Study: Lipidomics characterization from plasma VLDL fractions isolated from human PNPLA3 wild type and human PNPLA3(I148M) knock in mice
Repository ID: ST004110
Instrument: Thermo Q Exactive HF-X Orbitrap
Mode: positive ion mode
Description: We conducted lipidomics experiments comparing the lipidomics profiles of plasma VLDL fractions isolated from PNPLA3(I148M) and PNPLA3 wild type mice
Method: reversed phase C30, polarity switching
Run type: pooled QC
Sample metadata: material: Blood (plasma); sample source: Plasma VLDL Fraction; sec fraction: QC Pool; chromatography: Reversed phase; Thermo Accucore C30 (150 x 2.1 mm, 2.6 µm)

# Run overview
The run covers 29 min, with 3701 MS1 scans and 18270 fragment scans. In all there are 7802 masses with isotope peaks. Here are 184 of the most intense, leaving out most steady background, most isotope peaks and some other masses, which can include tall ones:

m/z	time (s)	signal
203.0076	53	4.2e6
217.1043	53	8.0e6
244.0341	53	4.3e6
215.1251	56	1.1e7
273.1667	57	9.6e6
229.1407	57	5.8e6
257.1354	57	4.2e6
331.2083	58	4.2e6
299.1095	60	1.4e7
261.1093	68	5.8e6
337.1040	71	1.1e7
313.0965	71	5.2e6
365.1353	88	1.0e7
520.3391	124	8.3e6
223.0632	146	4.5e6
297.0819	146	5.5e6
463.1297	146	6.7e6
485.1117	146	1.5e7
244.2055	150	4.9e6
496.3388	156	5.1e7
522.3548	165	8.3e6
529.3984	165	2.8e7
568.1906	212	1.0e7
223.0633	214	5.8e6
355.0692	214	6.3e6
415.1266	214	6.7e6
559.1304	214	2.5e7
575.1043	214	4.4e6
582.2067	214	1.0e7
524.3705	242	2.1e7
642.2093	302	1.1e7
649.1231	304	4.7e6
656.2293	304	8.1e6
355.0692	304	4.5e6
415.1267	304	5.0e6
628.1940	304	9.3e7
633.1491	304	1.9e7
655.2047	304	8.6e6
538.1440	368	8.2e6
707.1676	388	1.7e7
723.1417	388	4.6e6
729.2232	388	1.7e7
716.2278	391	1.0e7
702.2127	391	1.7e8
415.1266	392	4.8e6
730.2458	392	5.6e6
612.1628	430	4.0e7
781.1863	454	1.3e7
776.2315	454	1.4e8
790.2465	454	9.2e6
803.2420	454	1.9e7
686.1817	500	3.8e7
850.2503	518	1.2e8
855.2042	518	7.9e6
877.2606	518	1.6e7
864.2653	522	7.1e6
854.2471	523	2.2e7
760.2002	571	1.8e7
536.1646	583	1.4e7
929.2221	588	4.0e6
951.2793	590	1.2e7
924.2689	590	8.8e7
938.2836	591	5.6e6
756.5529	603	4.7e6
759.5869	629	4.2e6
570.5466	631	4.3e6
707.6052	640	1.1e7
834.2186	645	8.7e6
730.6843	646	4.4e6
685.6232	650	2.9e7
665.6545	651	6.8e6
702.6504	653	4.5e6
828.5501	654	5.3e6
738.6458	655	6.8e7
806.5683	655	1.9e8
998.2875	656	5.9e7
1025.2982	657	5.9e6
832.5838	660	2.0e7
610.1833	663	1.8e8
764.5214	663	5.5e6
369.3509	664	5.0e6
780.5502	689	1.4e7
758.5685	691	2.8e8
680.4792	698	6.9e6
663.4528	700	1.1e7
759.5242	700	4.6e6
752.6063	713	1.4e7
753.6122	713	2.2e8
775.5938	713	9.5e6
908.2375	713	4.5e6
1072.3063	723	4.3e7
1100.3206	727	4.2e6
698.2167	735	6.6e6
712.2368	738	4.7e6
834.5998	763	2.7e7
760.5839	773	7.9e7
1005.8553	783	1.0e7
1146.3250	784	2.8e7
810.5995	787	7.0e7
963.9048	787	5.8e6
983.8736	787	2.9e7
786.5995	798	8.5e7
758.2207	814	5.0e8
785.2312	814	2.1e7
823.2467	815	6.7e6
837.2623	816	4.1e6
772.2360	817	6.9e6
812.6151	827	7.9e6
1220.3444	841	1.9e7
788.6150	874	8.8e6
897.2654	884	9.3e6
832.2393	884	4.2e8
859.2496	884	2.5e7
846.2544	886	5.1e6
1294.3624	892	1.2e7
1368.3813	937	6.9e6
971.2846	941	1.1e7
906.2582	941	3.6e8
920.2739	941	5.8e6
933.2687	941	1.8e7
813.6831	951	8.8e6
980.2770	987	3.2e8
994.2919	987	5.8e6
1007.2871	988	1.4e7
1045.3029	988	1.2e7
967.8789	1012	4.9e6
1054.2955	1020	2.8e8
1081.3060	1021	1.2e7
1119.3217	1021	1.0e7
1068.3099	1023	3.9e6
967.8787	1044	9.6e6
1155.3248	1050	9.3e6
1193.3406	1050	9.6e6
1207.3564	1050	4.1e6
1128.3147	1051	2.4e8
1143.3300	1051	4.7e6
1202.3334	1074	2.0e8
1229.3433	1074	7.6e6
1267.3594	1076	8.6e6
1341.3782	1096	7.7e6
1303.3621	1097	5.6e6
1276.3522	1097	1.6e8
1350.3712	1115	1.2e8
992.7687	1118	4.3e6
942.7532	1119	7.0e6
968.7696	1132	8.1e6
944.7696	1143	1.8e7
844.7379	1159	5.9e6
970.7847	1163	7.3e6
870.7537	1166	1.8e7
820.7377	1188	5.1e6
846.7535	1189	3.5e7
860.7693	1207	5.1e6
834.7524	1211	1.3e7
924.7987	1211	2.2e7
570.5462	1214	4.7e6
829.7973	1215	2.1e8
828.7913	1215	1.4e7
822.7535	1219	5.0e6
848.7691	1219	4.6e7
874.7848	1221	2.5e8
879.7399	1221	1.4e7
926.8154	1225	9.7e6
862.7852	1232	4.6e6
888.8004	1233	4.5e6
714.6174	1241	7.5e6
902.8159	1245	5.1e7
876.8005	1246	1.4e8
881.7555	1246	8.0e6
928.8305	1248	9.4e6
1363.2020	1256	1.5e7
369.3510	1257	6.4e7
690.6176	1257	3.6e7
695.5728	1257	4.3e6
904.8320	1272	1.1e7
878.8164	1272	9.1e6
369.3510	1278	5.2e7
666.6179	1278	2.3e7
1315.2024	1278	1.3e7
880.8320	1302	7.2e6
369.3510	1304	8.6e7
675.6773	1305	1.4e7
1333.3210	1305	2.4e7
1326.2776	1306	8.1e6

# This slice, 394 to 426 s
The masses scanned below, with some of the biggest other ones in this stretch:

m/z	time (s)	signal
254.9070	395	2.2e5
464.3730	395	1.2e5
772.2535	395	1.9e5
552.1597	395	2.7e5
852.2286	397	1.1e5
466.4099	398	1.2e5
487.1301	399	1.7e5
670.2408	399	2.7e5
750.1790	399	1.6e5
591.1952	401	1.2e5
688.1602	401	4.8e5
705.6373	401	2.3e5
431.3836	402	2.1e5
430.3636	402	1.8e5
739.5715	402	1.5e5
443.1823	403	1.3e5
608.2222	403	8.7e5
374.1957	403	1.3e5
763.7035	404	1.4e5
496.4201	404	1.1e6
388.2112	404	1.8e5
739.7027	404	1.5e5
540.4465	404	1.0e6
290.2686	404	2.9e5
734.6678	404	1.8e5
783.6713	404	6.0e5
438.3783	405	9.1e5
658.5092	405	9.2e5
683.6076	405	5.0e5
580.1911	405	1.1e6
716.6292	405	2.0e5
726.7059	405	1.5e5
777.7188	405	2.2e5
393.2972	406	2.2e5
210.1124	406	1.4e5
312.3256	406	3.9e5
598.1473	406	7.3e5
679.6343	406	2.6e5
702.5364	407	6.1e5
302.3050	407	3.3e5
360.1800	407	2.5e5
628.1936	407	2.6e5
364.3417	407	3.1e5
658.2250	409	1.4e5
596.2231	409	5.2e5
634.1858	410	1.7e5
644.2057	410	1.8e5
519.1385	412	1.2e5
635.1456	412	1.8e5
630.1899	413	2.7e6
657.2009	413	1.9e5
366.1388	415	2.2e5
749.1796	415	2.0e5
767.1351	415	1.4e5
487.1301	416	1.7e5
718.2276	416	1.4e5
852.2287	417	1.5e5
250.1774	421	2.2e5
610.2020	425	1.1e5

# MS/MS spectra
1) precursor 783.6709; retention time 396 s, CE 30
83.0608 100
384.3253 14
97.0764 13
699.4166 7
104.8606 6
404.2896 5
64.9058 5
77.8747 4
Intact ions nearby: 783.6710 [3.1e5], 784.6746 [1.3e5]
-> Fragments with one fitting formula: 97.0764 C5H9N2+, 83.0608 C4H7N2+.

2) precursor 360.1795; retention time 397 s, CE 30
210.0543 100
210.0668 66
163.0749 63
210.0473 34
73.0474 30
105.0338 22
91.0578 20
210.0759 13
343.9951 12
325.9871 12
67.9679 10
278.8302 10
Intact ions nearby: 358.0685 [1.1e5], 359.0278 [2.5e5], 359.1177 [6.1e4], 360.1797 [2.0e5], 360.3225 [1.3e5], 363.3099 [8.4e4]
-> Ion formula probably C20H26NO5+. This scan alone may not settle the call.

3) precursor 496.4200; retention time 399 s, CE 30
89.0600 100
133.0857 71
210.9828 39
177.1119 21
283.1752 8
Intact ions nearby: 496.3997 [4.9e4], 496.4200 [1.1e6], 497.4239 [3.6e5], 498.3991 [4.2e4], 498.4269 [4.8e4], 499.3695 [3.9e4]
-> Likely formula C26H54O7 ([M+NH4]+, ion C26H58NO7+). Estimated probability 0.87.
Peaks: 283.1752: C12H27O7+

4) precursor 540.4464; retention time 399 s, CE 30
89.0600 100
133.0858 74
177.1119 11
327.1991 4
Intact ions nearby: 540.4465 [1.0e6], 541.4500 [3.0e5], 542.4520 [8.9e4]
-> Tentatively CCCCCCCCCCCCCCOCCOCCOCCOCCOCCOCCOCCO or a related isomer (C28H58O8, [M+NH4]+). Estimated probability 0.51. Class: Organooxygen compounds.
Possible structures for C28H58O8 [M+NH4]+ (probability): CCCCCCCCCCCCCCOCCOCCOCCOCCOCCOCCOCCO 0.35; something else 0.65

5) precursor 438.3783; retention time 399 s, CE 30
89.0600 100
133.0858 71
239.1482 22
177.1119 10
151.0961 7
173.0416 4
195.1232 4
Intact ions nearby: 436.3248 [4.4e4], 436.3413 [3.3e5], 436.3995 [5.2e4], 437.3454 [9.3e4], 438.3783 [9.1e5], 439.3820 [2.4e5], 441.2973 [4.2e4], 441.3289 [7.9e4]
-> Likely formula C23H48O6 ([M+NH4]+, ion C23H52NO6+). Estimated probability 0.88. Class: Organooxygen compounds.
Peaks: 239.1482: C10H23O6+; 195.1232: C8H19O5+; 151.0961: C6H15O4+
Possible structures for C23H48O6 [M+NH4]+ (probability): 2-[2-[2-[2-(2-tridecoxyethoxy)ethoxy]ethoxy]ethoxy]ethanol, CCCCCCCCCCCCCOCCOCCOCCOCCOCCO 0.13; CCCCCCCCCCCC(C)OCCOCCOCCOCCOCCO (in silico) 0.08; CCCCCCCC(CCCCC)OCCOCCOCCOCCOCCO 0.03; something else 0.76

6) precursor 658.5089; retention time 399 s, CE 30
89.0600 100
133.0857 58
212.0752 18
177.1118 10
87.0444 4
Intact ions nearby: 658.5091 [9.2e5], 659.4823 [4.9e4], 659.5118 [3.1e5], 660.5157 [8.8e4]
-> Likely formula C33H68O11 ([M+NH4]+, ion C33H72NO11+). Estimated probability 0.76. Class: Organooxygen compounds.
Peaks: 177.1118: C8H17O4+; 133.0857: C6H13O3+; 89.0600: C4H9O2+; 87.0444: C4H7O2+
Possible structures for C33H68O11 [M+NH4]+ (probability): C13-Alcohol-10-ethoxylate, CCCCCCCCCCCCCOCCOCCOCCOCCOCCOCCOCCOCCOCCOCCO 0.15; CCCCCCCCCCCC(C)OCCOCCOCCOCCOCCOCCOCCOCCOCCOCCO 0.15; CC(C)CCCCCCCCCCOCCOCCOCCOCCOCCOCCOCCOCCOCCOCCO 0.05; something else 0.65

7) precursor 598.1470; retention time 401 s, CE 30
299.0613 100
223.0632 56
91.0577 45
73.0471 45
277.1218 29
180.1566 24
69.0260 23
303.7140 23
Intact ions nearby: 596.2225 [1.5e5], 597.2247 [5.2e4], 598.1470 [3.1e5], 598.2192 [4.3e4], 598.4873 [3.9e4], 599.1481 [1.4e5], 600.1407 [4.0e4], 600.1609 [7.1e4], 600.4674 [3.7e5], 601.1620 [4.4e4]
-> Likely siloxane background ion. This scan alone may not settle the call. Estimated probability 0.93.

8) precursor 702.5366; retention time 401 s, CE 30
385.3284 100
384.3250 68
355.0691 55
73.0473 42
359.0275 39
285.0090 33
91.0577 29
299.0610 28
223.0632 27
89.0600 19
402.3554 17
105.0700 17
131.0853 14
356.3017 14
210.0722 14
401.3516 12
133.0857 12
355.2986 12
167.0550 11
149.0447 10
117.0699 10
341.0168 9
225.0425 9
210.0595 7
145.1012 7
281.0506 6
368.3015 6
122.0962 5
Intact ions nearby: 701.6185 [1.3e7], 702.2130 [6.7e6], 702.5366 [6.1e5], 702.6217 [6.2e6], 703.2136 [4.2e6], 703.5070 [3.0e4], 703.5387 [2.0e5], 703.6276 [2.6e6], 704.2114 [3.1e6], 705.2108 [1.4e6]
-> Likely siloxane background ion. Estimated probability 0.95. The spectrum may be mixed.

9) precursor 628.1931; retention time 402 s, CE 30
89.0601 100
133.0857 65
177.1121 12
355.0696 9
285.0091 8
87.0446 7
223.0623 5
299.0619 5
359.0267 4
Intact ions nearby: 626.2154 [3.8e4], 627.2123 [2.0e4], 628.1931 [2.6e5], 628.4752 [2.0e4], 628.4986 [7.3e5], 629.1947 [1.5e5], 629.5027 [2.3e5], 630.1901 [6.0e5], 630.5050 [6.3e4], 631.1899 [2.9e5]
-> Fragments with one fitting formula: 133.0857 C6H13O3+, 89.0601 C4H9O2+, 87.0446 C4H7O2+. The spectrum may be mixed.

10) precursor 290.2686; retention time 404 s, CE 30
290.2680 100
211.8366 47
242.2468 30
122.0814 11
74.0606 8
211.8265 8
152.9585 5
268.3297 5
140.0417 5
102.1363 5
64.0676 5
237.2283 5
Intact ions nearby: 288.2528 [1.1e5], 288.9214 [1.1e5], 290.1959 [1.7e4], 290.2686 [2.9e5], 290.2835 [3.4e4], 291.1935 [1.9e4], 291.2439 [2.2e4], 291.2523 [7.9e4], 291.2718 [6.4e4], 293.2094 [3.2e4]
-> Ion formula probably C16H36NO3+. The call may need more than this one scan.

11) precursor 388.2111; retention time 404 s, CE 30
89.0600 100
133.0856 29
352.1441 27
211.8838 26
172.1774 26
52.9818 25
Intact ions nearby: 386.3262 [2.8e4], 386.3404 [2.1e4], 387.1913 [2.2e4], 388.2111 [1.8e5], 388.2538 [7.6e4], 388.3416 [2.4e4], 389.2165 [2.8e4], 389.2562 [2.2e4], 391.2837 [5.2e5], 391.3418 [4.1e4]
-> Ion formula probably C22H30NO5+. Estimated probability 0.58.
Possible structures for C22H29NO5 [M+H]+ (probability): Trimebutine, CCC(COC(=O)c1cc(OC)c(OC)c(OC)c1)(c1ccccc1)N(C)C 0.13; something else 0.87

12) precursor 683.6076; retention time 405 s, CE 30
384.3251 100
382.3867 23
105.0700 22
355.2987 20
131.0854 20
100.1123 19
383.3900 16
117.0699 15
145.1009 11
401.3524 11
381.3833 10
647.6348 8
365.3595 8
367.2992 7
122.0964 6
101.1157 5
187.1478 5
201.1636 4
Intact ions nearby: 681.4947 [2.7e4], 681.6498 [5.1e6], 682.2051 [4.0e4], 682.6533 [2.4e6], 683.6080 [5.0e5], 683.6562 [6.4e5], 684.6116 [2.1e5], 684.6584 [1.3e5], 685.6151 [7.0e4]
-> Fragments with one fitting formula: 145.1009 C11H13+, 131.0854 C10H11+, 122.0964 C8H12N+, 117.0699 C9H9+, 105.0700 C8H9+, 100.1123 C6H14N+. The spectrum may be mixed.

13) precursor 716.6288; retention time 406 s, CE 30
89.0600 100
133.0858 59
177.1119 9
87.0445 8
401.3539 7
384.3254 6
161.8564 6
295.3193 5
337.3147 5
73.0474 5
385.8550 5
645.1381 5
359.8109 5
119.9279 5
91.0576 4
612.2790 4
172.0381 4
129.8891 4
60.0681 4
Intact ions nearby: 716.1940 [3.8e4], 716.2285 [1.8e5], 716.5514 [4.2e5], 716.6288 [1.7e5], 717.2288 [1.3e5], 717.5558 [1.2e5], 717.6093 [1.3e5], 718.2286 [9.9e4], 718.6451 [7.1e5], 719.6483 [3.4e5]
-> Fragments with one fitting formula: 133.0858 C6H13O3+, 89.0600 C4H9O2+, 87.0445 C4H7O2+. The spectrum may be mixed.

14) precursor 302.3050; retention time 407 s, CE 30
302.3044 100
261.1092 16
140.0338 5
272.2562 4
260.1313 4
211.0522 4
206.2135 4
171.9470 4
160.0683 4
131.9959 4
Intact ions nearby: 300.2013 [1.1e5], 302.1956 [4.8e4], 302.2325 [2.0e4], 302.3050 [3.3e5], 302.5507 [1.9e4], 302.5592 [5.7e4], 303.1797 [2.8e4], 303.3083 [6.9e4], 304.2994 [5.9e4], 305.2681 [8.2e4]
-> Ion formula probably C18H40NO2+.

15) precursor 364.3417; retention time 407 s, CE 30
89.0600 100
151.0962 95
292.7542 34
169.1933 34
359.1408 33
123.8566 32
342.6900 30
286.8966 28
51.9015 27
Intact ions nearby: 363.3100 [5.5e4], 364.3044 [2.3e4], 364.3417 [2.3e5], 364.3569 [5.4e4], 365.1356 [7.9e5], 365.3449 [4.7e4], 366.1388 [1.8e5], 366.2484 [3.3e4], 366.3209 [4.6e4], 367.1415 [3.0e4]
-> Ion formula probably C20H46NO4+. Much of the strong signal is not assigned to this ion.

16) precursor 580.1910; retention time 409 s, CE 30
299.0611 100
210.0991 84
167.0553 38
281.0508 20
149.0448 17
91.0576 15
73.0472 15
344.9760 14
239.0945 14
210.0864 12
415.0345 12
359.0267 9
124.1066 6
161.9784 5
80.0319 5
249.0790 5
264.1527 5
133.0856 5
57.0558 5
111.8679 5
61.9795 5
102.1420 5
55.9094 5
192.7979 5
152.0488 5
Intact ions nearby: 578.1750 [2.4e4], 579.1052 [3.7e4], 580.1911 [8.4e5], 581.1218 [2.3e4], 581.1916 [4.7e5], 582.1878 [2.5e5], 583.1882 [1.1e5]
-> Fragments with one fitting formula: 149.0448 C5H9O5+, 133.0856 C6H13O3+.

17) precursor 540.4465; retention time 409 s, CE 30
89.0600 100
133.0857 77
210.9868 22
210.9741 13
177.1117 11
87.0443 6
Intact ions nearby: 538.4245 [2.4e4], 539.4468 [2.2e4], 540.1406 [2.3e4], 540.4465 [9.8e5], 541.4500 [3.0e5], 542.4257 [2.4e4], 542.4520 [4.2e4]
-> Tentatively CCCCCCCCCCCCCCOCCOCCOCCOCCOCCOCCOCCO or a related isomer (C28H58O8, [M+NH4]+). Estimated probability 0.51. Class: Organooxygen compounds.
Peaks: 87.0443: C4H7O2+
Possible structures for C28H58O8 [M+NH4]+ (probability): CCCCCCCCCCCCCCOCCOCCOCCOCCOCCOCCOCCO 0.34; something else 0.66

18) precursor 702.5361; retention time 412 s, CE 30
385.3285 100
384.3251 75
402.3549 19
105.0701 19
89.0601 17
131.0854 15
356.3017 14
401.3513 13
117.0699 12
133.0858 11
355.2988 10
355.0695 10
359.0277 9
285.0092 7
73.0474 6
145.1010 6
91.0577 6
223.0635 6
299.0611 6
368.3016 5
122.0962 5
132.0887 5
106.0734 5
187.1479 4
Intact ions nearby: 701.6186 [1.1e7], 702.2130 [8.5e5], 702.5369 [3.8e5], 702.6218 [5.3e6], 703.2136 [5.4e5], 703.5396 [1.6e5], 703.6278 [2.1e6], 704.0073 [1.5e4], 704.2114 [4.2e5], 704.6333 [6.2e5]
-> Likely siloxane background ion. This scan alone may not settle the call. Estimated probability 0.93. The spectrum may be mixed.

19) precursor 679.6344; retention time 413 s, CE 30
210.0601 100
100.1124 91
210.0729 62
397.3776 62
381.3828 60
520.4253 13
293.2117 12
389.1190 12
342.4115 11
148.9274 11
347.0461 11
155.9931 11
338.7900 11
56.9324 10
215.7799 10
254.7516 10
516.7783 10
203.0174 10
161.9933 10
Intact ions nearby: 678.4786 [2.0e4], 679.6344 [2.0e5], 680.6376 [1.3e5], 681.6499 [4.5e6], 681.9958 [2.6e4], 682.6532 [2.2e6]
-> Composition C42H83N2O4+; not identified further. This scan alone may not settle the call. Much of the strong signal is not assigned to this ion.

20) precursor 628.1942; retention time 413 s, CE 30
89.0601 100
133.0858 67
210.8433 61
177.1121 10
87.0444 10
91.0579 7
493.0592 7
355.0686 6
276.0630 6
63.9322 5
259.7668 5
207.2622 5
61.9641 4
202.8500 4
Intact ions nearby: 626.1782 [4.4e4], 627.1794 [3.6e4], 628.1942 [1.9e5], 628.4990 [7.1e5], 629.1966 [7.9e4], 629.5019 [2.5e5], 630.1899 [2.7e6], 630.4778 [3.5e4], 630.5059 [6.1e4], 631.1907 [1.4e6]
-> Fragments with one fitting formula: 133.0858 C6H13O3+, 89.0601 C4H9O2+, 87.0444 C4H7O2+. The spectrum may be mixed.

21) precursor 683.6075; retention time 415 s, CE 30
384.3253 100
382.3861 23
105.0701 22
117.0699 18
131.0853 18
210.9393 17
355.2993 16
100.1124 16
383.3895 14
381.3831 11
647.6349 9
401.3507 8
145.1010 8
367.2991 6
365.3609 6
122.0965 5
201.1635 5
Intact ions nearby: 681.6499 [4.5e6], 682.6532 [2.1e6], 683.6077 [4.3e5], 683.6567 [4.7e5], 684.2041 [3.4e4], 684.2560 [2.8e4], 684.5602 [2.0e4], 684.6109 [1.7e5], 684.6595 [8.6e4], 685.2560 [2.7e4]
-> Formula candidates: C44H79N2O3+ 0.77. If right, neutral C44H78N2O3, [M+H]+. If C44H79N2O3+: peaks explained: 384.3253 C26H42NO+, 383.3895 C25H51O2+, 367.2991 C26H39O+, 355.2993 C25H39O+, 201.1635 C15H21+, 145.1010 C11H13+, 131.0853 C10H11+, 122.0965 C8H12N+, 117.0699 C9H9+, 105.0701 C8H9+, 100.1124 C6H14N+. The spectrum may be mixed.

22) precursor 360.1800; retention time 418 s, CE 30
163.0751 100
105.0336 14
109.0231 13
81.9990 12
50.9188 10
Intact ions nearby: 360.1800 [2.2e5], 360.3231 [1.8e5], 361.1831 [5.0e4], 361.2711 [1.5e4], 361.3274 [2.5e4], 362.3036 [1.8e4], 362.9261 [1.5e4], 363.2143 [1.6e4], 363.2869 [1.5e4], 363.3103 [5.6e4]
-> Composition C20H26NO5+; not identified further. Estimated probability 0.94.
Peaks: 163.0751: C10H11O2+; 105.0336: C7H5O+
Possible structures for C20H22O5 [M+NH4]+ (probability): Di(propylene glycol) dibenzoate, CC(COCC(C)OC(=O)c1ccccc1)OC(=O)c1ccccc1 0.31; 2-(2-benzoyloxypropoxy)propyl benzoate, CC(COC(=O)c1ccccc1)OCC(C)OC(=O)c1ccccc1 0.05; something else 0.64

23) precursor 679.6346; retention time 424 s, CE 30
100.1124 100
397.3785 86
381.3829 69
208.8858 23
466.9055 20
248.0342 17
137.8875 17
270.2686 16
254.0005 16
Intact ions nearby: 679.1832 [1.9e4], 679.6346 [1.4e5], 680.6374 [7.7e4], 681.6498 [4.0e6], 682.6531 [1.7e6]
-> Likely formula C42H82N2O4 ([M+H]+, ion C42H83N2O4+). Estimated probability 0.85.
Peaks: 397.3785: C24H49N2O2+; 100.1124: C6H14N+

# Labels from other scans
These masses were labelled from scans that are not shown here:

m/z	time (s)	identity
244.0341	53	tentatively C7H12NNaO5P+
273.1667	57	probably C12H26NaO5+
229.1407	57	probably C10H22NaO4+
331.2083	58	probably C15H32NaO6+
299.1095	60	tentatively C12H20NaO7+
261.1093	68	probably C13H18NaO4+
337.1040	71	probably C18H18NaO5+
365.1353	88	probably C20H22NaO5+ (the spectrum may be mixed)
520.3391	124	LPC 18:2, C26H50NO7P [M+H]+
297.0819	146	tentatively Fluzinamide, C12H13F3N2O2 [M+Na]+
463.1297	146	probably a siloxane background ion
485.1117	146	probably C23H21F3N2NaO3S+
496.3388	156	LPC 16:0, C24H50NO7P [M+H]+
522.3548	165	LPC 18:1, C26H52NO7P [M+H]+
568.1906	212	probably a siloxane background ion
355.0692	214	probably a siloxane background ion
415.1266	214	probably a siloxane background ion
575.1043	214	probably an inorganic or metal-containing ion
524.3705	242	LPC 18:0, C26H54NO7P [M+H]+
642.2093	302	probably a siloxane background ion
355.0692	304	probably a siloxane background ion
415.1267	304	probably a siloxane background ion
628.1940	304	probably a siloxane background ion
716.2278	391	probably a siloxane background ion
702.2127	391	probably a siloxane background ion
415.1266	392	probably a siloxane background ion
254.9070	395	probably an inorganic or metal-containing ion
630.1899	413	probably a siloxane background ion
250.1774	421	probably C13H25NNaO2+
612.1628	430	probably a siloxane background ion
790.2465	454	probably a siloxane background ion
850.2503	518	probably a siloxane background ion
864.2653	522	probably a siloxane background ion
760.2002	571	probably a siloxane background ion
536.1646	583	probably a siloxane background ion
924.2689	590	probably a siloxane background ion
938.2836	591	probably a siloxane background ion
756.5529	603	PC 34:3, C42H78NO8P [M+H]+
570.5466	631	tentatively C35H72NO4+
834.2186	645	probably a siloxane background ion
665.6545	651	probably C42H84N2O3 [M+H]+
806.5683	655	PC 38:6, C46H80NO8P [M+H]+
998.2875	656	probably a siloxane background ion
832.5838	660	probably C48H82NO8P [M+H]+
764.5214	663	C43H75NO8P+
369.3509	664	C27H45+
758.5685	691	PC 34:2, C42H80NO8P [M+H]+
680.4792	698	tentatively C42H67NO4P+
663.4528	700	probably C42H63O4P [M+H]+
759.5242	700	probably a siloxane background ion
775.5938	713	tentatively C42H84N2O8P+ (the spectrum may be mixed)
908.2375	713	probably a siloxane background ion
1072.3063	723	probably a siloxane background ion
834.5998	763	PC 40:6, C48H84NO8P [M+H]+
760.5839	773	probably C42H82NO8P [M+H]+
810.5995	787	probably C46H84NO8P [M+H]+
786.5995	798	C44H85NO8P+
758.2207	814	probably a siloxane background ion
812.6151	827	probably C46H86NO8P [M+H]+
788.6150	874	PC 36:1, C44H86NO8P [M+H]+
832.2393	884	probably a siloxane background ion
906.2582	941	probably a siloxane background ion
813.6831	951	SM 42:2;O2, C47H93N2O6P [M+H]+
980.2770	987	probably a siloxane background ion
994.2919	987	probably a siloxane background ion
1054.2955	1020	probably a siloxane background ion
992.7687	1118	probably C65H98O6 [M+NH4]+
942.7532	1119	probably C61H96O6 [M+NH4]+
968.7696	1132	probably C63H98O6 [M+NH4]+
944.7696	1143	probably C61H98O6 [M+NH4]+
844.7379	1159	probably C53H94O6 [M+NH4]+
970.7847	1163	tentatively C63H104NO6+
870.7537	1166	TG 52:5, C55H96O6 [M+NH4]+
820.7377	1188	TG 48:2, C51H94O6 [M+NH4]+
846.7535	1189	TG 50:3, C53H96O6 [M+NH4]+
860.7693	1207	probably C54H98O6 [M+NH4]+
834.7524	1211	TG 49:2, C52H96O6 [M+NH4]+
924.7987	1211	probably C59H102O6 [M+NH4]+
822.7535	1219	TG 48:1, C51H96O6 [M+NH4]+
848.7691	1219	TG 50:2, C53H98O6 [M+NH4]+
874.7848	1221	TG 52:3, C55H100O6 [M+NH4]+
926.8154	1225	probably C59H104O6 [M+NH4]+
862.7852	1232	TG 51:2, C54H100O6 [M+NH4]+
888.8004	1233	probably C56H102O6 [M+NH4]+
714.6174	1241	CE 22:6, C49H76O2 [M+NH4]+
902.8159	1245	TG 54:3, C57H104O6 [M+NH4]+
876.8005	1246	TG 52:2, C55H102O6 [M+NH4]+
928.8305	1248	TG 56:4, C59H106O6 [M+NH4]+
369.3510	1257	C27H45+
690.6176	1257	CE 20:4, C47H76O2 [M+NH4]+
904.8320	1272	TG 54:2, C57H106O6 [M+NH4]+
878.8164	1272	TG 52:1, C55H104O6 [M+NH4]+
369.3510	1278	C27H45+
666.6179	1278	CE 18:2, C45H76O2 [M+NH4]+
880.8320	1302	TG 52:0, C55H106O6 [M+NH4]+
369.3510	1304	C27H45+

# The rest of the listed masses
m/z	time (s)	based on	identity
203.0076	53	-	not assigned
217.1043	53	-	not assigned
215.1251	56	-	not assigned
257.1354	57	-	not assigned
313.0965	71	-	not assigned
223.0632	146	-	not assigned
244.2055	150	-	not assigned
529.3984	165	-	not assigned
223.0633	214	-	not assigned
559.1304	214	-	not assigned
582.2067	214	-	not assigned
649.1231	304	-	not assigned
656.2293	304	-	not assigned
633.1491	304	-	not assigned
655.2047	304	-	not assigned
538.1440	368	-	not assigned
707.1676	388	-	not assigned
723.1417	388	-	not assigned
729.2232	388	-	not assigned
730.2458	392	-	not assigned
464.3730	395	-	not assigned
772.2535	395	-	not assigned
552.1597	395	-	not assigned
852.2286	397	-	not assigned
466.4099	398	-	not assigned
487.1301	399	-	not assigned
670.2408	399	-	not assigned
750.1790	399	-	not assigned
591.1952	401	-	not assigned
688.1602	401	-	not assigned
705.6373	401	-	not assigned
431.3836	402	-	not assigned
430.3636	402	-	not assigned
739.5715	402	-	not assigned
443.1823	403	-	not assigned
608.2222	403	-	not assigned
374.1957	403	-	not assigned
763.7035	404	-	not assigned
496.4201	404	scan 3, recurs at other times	probably C26H54O7 [M+NH4]+ (perhaps background, or a peak's tail)
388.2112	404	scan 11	tentatively C22H30NO5+
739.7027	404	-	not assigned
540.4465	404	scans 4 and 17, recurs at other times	tentatively CCCCCCCCCCCCCCOCCOCCOCCOCCOCCOCCOCCO or an isomer, C28H58O8 [M+NH4]+, usually a lab contaminant (perhaps background, or a peak's tail)
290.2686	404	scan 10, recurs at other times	tentatively C16H36NO3+ (perhaps background, or a peak's tail)
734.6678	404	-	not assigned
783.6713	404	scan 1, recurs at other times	not assigned (perhaps background, or a peak's tail)
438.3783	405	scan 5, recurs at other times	probably C23H48O6 [M+NH4]+ (perhaps background, or a peak's tail)
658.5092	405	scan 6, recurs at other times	probably C33H68O11 [M+NH4]+ (perhaps background, or a peak's tail)
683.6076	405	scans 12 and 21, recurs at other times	not assigned (perhaps background, or a peak's tail)
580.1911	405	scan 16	not assigned
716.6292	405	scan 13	not assigned
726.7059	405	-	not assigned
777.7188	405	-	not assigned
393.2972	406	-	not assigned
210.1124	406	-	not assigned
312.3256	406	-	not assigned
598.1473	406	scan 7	probably a siloxane background ion
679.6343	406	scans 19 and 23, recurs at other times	probably C42H82N2O4 [M+H]+ (perhaps background, or a peak's tail)
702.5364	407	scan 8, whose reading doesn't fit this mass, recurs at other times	not assigned (perhaps background, or a peak's tail)
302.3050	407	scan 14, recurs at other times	tentatively C18H40NO2+ (perhaps background, or a peak's tail)
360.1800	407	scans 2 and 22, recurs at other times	tentatively C20H26NO5+ (perhaps background, or a peak's tail)
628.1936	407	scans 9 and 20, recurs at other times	not assigned (perhaps background, or a peak's tail)
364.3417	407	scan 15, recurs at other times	tentatively C20H46NO4+ (the spectrum may be mixed) (perhaps background, or a peak's tail)
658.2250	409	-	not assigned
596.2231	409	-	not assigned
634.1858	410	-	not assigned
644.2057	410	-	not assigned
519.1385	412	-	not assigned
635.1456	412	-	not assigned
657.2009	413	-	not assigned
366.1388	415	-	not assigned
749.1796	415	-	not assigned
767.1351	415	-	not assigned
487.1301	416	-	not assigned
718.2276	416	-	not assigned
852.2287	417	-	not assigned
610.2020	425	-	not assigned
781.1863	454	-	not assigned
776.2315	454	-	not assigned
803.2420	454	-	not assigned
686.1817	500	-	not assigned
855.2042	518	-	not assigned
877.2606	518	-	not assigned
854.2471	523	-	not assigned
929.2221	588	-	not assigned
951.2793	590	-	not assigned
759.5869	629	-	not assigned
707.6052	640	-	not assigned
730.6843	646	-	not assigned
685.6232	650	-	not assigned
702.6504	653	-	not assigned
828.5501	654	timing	probably [M+Na]+ of the molecule that gives 806.5683 (PC 38:6)
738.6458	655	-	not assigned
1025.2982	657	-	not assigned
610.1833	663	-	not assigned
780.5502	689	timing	probably [M+Na]+ of the molecule that gives 758.5685 (PC 34:2)
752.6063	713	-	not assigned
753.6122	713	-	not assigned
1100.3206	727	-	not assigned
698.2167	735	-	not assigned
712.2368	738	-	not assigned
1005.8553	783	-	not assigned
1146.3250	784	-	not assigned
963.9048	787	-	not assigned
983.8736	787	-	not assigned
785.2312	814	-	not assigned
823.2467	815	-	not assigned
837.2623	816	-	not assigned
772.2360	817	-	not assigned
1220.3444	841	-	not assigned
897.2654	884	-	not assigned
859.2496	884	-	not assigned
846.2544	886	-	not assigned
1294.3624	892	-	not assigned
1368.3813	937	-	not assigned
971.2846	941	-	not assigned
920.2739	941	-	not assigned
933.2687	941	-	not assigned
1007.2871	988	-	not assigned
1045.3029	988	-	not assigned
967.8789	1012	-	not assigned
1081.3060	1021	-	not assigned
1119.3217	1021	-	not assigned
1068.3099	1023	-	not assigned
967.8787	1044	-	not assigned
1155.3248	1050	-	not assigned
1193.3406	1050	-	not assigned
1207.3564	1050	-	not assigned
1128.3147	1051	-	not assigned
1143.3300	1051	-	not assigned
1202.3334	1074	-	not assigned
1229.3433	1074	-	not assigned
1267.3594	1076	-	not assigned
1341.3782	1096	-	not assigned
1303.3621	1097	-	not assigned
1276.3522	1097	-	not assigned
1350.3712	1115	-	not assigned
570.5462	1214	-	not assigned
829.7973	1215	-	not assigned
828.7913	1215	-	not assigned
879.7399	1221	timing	probably [M+Na]+ of the molecule that gives 874.7848 (TG 52:3)
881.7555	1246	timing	probably [M+Na]+ of the molecule that gives 876.8005 (TG 52:2)
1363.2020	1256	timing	probably [2M+NH4]+ of the molecule that gives 690.6176 (CE 20:4)
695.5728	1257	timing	probably [M+Na]+ of the molecule that gives 690.6176 (CE 20:4)
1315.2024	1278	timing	probably [2M+NH4]+ of the molecule that gives 666.6179 (CE 18:2)
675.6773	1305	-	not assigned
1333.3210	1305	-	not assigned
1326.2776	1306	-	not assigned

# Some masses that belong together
- At 655 s, 2 masses probably come from one molecule, PC 38:6 (C46H80NO8P): 806.5683 [M+H]+ and 828.5501 [M+Na]+.
- At 691 s, 2 masses probably come from one molecule, PC 34:2 (C42H80NO8P): 758.5685 [M+H]+ and 780.5502 [M+Na]+.
- At 1221 s, 2 masses probably come from one molecule, TG 52:3 (C55H100O6): 874.7848 [M+NH4]+ and 879.7399 [M+Na]+.
- At 1246 s, 2 masses probably come from one molecule, TG 52:2 (C55H102O6): 876.8005 [M+NH4]+ and 881.7555 [M+Na]+.
- At 1257 s, 3 masses probably come from one molecule, CE 20:4 (C47H76O2): 690.6176 [M+NH4]+, 695.5728 [M+Na]+ and 1363.2020 [2M+NH4]+.
- At 1278 s, 2 masses probably come from one molecule, CE 18:2 (C45H76O2): 666.6179 [M+NH4]+ and 1315.2024 [2M+NH4]+.